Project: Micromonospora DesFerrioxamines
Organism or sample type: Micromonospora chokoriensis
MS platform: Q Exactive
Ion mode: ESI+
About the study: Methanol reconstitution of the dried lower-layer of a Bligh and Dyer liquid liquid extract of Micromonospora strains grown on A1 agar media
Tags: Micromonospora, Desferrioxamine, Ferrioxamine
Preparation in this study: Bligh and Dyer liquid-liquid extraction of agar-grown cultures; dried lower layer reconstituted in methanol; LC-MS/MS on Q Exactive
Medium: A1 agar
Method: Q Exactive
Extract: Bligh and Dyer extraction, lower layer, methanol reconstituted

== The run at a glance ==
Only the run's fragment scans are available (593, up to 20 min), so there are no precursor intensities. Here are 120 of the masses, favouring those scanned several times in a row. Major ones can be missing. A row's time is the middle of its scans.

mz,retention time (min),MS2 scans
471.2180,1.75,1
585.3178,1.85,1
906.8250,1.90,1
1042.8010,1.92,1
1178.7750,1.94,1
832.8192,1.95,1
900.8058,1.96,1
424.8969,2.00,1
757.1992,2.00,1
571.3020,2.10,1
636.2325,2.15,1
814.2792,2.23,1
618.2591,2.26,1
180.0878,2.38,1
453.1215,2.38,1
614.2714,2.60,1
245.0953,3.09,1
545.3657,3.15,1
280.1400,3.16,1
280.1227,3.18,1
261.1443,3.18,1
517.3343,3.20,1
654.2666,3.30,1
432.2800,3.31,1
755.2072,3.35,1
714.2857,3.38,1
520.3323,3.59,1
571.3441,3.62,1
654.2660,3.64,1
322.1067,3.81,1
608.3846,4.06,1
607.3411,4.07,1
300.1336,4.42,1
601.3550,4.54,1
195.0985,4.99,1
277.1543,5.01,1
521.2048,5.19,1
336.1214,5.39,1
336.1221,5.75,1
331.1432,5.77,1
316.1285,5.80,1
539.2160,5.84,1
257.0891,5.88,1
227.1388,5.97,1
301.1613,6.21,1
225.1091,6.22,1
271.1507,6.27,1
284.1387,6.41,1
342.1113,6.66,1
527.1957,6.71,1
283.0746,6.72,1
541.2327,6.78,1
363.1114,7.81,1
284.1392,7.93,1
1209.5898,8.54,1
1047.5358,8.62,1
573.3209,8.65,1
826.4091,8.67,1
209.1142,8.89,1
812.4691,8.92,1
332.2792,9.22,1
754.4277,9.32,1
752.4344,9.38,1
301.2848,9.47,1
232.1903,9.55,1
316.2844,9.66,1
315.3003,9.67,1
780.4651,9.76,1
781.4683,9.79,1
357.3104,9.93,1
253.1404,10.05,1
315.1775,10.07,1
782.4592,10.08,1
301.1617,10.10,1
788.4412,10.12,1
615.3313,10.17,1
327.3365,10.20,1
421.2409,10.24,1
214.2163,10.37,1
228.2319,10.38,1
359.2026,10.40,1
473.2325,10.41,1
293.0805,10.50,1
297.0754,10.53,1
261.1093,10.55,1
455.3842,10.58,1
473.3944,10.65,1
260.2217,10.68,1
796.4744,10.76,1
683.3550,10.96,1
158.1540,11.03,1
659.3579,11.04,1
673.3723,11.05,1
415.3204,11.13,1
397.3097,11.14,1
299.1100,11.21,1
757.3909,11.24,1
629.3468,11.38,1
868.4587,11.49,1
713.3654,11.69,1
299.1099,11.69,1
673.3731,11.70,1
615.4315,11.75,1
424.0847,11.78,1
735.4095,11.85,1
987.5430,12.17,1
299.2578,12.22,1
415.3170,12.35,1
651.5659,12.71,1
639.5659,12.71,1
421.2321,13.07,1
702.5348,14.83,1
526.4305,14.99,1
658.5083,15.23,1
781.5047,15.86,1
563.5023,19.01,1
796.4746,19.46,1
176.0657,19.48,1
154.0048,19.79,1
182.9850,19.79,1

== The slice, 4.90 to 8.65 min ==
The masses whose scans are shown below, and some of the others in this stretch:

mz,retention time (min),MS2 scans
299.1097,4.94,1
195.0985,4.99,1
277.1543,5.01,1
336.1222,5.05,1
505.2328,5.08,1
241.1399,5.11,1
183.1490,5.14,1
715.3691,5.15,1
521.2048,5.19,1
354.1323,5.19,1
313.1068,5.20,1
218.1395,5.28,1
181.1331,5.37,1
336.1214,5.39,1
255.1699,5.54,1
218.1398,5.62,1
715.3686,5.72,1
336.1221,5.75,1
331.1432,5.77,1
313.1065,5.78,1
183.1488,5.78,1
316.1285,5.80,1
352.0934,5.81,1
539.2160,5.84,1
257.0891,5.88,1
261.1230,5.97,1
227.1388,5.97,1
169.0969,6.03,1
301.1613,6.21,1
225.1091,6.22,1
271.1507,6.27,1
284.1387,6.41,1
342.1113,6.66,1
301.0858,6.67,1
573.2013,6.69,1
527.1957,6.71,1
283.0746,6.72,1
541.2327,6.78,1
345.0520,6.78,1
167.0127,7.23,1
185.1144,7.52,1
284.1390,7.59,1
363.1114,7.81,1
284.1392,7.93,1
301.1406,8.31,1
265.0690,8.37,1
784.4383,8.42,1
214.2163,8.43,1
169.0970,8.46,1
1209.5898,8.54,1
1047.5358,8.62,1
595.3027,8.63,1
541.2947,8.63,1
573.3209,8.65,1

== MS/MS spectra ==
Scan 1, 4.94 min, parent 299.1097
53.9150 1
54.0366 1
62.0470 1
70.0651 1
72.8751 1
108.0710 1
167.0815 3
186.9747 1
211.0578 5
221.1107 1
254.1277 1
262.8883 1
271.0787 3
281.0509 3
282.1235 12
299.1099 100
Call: Tentative composition C12H20NaO7+.

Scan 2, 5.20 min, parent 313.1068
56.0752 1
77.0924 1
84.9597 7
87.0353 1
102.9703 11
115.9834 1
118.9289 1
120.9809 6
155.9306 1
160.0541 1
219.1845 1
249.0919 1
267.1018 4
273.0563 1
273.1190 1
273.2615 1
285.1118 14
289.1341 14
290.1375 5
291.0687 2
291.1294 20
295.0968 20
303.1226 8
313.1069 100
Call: Tentative composition C18H17O5+. This spectrum alone may not be enough to confirm it.

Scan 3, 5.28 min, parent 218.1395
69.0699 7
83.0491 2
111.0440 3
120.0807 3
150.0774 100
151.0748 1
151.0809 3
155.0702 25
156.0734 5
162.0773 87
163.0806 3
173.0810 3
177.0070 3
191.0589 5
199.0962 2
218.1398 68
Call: Likely formula C11H15N5 ([M+H]+, ion C11H16N5+).
Structure candidates for C11H15N5 [M+H]+, most likely first: 38% 9-methyl-N-(3-methylbut-2-enyl)purin-6-amine, CC(C)=CCNc1ncnc2c1ncn2C; 17% CC(C)=CCNc1ncnc2c1cnn2C; 4% N-methyl-N-(3-methylbut-2-enyl)-7H-purin-6-amine, CC(C)=CCN(C)c1ncnc2nc[nH]c12; 3% 7-methyl-N-(3-methylbut-2-enyl)purin-6-amine, CC(C)=CCNc1ncnc2ncn(C)c12; 38% something else
Fragment ions: 69.0699: C5H9+; 150.0774: C6H8N5+ loss of C5H8; 162.0773: C7H8N5+ loss of C4H8; 218.1398: precursor

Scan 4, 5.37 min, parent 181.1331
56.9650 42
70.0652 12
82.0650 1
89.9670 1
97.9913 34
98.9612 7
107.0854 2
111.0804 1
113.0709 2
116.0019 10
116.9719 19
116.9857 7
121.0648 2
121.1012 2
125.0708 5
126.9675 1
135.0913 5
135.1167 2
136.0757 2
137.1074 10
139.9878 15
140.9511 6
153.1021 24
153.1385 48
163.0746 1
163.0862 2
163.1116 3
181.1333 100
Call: Tentative composition C10H17N2O+. This spectrum alone may not be enough to confirm it.

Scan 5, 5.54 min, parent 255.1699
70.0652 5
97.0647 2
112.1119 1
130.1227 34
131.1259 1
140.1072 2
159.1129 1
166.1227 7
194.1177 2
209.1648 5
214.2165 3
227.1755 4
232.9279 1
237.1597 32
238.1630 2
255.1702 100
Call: Likely formula C13H22N2O3 ([M+H]+, ion C13H23N2O3+).
Fragment ions: 70.0652: C4H8N+; 97.0647: C6H9O+; 112.1119: C7H14N+; 130.1227: C7H16NO+; 140.1072: C8H14NO+; 166.1227: C10H16NO+ loss of C3H7NO2; 194.1177: C11H16NO2+ loss of C2H7NO; 209.1648: C12H21N2O+ loss of CH2O2; 227.1755: C12H23N2O2+ loss of CO; 237.1597: C13H21N2O2+ loss of H2O; 255.1702: precursor

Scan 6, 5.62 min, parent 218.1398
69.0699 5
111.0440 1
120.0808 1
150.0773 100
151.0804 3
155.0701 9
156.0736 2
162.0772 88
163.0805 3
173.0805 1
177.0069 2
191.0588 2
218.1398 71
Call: Ion formula C11H16N5+; adduct and structure open.
Fragment ions: 69.0699: C5H9+; 150.0773: C6H8N5+ loss of C5H8; 162.0772: C7H8N5+ loss of C4H8; 218.1398: precursor

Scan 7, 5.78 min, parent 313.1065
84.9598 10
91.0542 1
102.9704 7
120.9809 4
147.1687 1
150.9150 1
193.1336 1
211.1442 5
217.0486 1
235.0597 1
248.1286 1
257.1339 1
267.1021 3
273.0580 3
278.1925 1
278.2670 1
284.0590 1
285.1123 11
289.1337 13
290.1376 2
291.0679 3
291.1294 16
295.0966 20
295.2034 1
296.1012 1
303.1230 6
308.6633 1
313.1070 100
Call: Tentative composition C18H17O5+. This spectrum alone may not be enough to confirm it.

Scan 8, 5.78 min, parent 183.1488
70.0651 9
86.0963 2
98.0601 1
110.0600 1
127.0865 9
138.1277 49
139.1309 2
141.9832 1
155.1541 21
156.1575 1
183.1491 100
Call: Tentative composition C10H19N2O+. Likely class: Carboxylic acids and derivatives.
Fragment ions: 70.0651: C4H8N+; 127.0865: C6H11N2O+ loss of C4H8; 138.1277: C9H16N+ loss of CH3NO; 155.1541: C9H19N2+ loss of CO; 183.1491: precursor

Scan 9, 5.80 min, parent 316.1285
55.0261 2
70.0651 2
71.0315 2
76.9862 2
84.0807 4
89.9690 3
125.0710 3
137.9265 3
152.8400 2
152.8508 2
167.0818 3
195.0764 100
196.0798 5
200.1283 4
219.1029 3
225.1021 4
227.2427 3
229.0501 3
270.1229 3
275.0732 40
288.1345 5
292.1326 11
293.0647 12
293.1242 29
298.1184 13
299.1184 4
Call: Likely formula C16H17N3O4 ([M+H]+, ion C16H18N3O4+).
Fragment ions: 195.0764: C9H11N2O3+; 288.1345: C15H18N3O3+ loss of CO; 298.1184: C16H16N3O3+ loss of H2O

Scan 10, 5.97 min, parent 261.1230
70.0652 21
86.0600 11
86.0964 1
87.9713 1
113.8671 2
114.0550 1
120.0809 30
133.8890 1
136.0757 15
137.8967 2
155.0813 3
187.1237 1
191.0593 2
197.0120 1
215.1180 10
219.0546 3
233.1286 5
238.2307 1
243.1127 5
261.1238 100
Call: Likely formula C14H16N2O3 ([M+H]+, ion C14H17N2O3+).
Structure candidates for C14H16N2O3 [M+H]+, most likely first: 18% cyclo(-L-Phe-D-6-Hyp), O=C1C(Cc2ccccc2)N=C(O)C2(O)CCCN12; 13% cyclo(Phe-4-Hyp), O=C1C(Cc2ccccc2)N=C(O)C2CC(O)CN12; 13% cyclo(tyrosyl-prolyl), O=C1NC(Cc2ccc(O)cc2)C(=O)N2CCCC12; 5% O=C1NC(Cc2ccccc2)C(=O)N2CCC(O)C12; 4% 3S-hydroxylcyclo(S-Pro-S-Phe), O=C1NC(Cc2ccccc2)C(=O)N2C(O)CCC12; 47% something else
Fragment ions: 70.0652: C4H8N+; 86.0600: C4H8NO+; 114.0550: C5H8NO2+; 120.0809: C8H10N+; 136.0757: C8H10NO+; 155.0813: C7H11N2O2+; 187.1237: C12H15N2+ loss of C2H2O3; 215.1180: C13H15N2O+ loss of CH2O2; 233.1286: C13H17N2O2+ loss of CO; 243.1127: C14H15N2O2+ loss of H2O; 261.1238: precursor

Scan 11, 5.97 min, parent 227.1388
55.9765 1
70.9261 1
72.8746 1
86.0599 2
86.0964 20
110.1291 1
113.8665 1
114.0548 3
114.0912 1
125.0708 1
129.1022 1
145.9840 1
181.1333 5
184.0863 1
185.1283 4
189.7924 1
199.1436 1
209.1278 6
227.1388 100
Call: Likely formula C11H18N2O3 ([M+H]+, ion C11H19N2O3+).
Structure candidates for C11H18N2O3 [M+H]+, most likely first: 7% CC(C)CC1NC(=O)C2C(O)CCN2C1=O; 6% cyclo(L-Leu-L-4-Hyp), CC(C)CC1NC(=O)C2CC(O)CN2C1=O; 4% CC(C)CC1N=C(O)C2CCC(O)N2C1=O; 83% something else
Fragment ions: 86.0599: C4H8NO+; 86.0964: C5H12N+; 114.0548: C5H8NO2+; 114.0912: C6H12NO+; 125.0708: C6H9N2O+; 129.1022: C6H13N2O+ loss of C5H6O2; 181.1333: C10H17N2O+ loss of CH2O2; 185.1283: C9H17N2O2+ loss of C2H2O; 199.1436: C10H19N2O2+ loss of CO; 209.1278: C11H17N2O2+ loss of H2O; 227.1388: precursor

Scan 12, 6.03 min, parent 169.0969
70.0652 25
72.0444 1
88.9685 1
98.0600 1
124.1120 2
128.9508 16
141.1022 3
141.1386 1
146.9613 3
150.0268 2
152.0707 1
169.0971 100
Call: Tentatively Cyclo(-Ala-Pro), CC1N=C(O)C2CCCN2C1=O or a related isomer (C8H12N2O2, [M+H]+). Likely class: Carboxylic acids and derivatives.
Structure candidates for C8H12N2O2 [M+H]+, most likely first: 31% Cyclo(-Ala-Pro), CC1N=C(O)C2CCCN2C1=O; 3% CC1C(=O)NC(=O)C2CCCN12; 66% something else
Fragment ions: 70.0652: C4H8N+ loss of C4H5NO2; 98.0600: C5H8NO+ loss of C3H5NO; 141.1022: C7H13N2O+ loss of CO; 152.0707: C8H10NO2+ loss of NH3; 169.0971: precursor

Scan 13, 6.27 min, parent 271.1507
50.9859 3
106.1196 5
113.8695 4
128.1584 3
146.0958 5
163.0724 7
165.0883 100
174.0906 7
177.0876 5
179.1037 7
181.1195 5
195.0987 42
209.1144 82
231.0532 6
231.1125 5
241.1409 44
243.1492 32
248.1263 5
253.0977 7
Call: Precursor loses CH2O to 241.1409.

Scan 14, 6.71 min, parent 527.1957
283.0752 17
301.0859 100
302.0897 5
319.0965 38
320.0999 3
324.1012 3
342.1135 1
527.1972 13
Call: Ranked ion formulas (unconfirmed): C26H31N4O6S+ 0.13.

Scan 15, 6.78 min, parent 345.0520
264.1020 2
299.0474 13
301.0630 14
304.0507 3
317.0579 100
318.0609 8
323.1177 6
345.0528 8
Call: Precursor loses CO to 317.0579, CO2 to 301.0630, CH2O2 to 299.0474. Ranked ion formulas (unconfirmed): C18H14ClO5+ 0.36; C19H14KO4+ 0.08.

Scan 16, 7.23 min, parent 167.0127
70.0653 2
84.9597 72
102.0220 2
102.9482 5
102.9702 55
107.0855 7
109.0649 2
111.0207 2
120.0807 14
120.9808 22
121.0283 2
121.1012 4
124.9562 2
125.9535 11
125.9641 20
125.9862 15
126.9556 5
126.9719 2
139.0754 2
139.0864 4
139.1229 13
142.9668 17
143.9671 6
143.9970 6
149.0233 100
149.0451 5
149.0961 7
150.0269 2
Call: Not annotated.

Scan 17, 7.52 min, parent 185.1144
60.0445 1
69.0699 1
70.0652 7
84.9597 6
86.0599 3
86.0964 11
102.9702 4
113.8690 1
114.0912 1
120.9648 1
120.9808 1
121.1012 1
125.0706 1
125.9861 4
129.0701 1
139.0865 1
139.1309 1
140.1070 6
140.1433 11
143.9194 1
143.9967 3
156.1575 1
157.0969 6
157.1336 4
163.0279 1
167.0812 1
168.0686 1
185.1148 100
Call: Low-mass fragments fit 157.0969 C7H13N2O2+, 140.1070 C8H14NO+, 139.0865 C7H11N2O+, 125.0706 C6H9N2O+, 114.0912 C6H12NO+.

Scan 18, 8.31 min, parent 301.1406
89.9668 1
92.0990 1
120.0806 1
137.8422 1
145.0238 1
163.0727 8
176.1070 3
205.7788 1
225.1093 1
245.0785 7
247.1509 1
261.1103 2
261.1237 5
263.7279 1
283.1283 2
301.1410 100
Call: Precursor loses C4H8 to 245.0785. Low-mass fragments fit 120.0806 C8H10N+. Commonly read as 120.0806 (phenylalanine immonium), though other structures fit.

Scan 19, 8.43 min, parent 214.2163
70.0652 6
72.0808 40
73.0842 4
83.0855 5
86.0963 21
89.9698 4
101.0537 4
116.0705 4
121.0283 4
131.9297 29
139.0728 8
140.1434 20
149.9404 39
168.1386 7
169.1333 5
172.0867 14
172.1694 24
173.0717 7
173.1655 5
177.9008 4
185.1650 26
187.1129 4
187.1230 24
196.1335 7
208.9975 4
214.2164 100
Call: Likely formula C13H27NO ([M+H]+, ion C13H28NO+).

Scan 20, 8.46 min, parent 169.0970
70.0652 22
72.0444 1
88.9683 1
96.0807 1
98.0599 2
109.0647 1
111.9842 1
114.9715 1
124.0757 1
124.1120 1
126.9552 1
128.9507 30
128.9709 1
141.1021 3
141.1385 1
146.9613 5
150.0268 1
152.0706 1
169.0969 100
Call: Tentative composition C8H13N2O2+. This spectrum alone may not be enough to confirm it.

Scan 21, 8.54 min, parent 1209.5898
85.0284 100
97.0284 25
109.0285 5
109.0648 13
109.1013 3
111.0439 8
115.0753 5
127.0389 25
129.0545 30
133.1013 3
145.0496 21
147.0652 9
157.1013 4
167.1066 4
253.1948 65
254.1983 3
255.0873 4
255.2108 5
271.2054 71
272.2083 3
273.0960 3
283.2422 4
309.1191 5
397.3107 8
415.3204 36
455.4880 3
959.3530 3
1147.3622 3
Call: Tentatively CC1CCC2(OC1)OC1CC3C4CC=C5CC(OC6OC(CO)C(OC7OC(CO)C(O)C(OC8OC(COC9OC(CO)C(O)C(O)C9O)C(O)C(O)C8O)C7O)C(O)C6OC6OC(C)C(O)C(O)C6O)CCC5(C)C4CCC3(C)C1C2C or a related isomer (C57H92O27, [M+H]+).
Fragment ions: 85.0284: C4H5O2+; 97.0284: C5H5O2+; 109.0285: C6H5O2+; 109.0648: C7H9O+; 111.0439: C6H7O2+; 115.0753: C6H11O2+; 127.0389: C6H7O3+; 129.0545: C6H9O3+; 145.0496: C6H9O4+; 147.0652: C6H11O4+; 157.1013: C12H13+; 167.1066: C10H15O2+; 253.1948: C19H25+; 255.2108: C19H27+; 271.2054: C19H27O+; 397.3107: C27H41O2+; 415.3204: C27H43O3+

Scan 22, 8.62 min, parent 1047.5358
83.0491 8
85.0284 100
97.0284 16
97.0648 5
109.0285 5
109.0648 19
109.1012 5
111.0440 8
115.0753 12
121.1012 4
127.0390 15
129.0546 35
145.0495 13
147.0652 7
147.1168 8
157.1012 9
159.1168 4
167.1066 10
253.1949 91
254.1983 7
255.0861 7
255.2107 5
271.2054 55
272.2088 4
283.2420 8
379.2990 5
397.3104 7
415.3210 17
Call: Likely formula C51H84O23 ([M+H-H2O]+, ion C51H83O22+). Likely class: Steroids and steroid derivatives.
Structure candidates for C51H84O23 [M+H-H2O]+, most likely first: 7% CC(CCC1(O)OC2CC3C4CC=C5CC(OC6OC(COC7OC(CO)C(O)C(O)C7O)C(O)C(O)C6OC6OC(C)C(O)C(O)C6O)CCC5(C)C4CCC3(C)C2C1C)COC1OC(CO)C(O)C(O)C1O; 4% Protodeltonin, CC(CCC1(O)OC2CC3C4CC=C5CC(OC6OC(CO)C(OC7OC(CO)C(O)C(O)C7O)C(O)C6OC6OC(C)C(O)C(O)C6O)CCC5(C)C4CCC3(C)C2C1C)COC1OC(CO)C(O)C(O)C1O; 89% something else
Fragment ions: 83.0491: C5H7O+; 85.0284: C4H5O2+; 97.0284: C5H5O2+; 97.0648: C6H9O+; 109.0285: C6H5O2+; 109.0648: C7H9O+; 109.1012: C8H13+; 111.0440: C6H7O2+; 115.0753: C6H11O2+; 121.1012: C9H13+; 127.0390: C6H7O3+; 129.0546: C6H9O3+; 145.0495: C6H9O4+; 147.0652: C6H11O4+; 147.1168: C11H15+; 157.1012: C12H13+; 159.1168: C12H15+; 167.1066: C10H15O2+; 253.1949: C19H25+; 255.0861: C12H15O6+; 255.2107: C19H27+; 271.2054: C19H27O+; 283.2420: C21H31+; 379.2990: C27H39O+; 397.3104: C27H41O2+; 415.3210: C27H43O3+

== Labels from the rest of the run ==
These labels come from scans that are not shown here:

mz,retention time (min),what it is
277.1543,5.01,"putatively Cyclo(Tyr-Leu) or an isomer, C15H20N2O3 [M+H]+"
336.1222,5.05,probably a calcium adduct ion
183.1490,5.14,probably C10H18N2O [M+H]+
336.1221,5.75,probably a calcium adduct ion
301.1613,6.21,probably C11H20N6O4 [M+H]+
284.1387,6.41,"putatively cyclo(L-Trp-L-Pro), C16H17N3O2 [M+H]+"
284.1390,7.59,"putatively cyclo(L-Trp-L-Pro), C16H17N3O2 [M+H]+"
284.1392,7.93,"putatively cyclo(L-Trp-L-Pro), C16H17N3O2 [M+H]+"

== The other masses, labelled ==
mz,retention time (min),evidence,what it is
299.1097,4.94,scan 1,tentatively C12H20NaO7+
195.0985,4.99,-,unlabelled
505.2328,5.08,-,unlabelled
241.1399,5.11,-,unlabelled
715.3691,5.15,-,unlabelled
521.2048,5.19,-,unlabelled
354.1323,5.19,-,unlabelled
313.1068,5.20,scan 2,tentatively C18H17O5+
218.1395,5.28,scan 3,probably C11H15N5 [M+H]+
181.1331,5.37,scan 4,tentatively C10H17N2O+
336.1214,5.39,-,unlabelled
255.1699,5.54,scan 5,probably C13H22N2O3 [M+H]+
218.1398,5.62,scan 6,C11H16N5+
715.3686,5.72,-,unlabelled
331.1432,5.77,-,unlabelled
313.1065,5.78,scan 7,tentatively C18H17O5+
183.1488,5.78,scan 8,tentatively C10H19N2O+
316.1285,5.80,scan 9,probably C16H17N3O4 [M+H]+
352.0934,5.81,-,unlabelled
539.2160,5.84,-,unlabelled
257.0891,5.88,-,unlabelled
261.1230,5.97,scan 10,probably C14H16N2O3 [M+H]+
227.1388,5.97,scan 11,probably C11H18N2O3 [M+H]+
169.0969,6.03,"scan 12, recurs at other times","tentatively Cyclo(-Ala-Pro) or an isomer, C8H12N2O2 [M+H]+ (perhaps background, or a peak's tail)"
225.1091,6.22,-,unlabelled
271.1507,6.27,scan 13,unlabelled
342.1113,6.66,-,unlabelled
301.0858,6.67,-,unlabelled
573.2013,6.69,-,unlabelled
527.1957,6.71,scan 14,unlabelled
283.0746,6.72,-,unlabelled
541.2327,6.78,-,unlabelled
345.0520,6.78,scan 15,unlabelled
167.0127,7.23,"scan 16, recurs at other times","unlabelled (perhaps background, or a peak's tail)"
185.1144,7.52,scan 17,unlabelled
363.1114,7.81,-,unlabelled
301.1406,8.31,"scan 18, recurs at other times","unlabelled (perhaps background, or a peak's tail)"
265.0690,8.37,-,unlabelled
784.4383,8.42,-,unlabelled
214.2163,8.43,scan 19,probably C13H27NO [M+H]+
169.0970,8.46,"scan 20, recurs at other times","tentatively C8H13N2O2+ (perhaps background, or a peak's tail)"
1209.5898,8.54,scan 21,"tentatively CC1CCC2(OC1)OC1CC3C4CC=C5CC(OC6OC(CO)C(OC7OC(CO)C(O)C(OC8OC(COC9OC(CO)C(O)C(O)C9O)C(O)C(O)C8O)C7O)C(O)C6OC6OC(C)C(O)C(O)C6O)CCC5(C)C4CCC3(C)C1C2C or an isomer, C57H92O27 [M+H]+"
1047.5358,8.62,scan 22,probably C51H84O23 [M+H-H2O]+
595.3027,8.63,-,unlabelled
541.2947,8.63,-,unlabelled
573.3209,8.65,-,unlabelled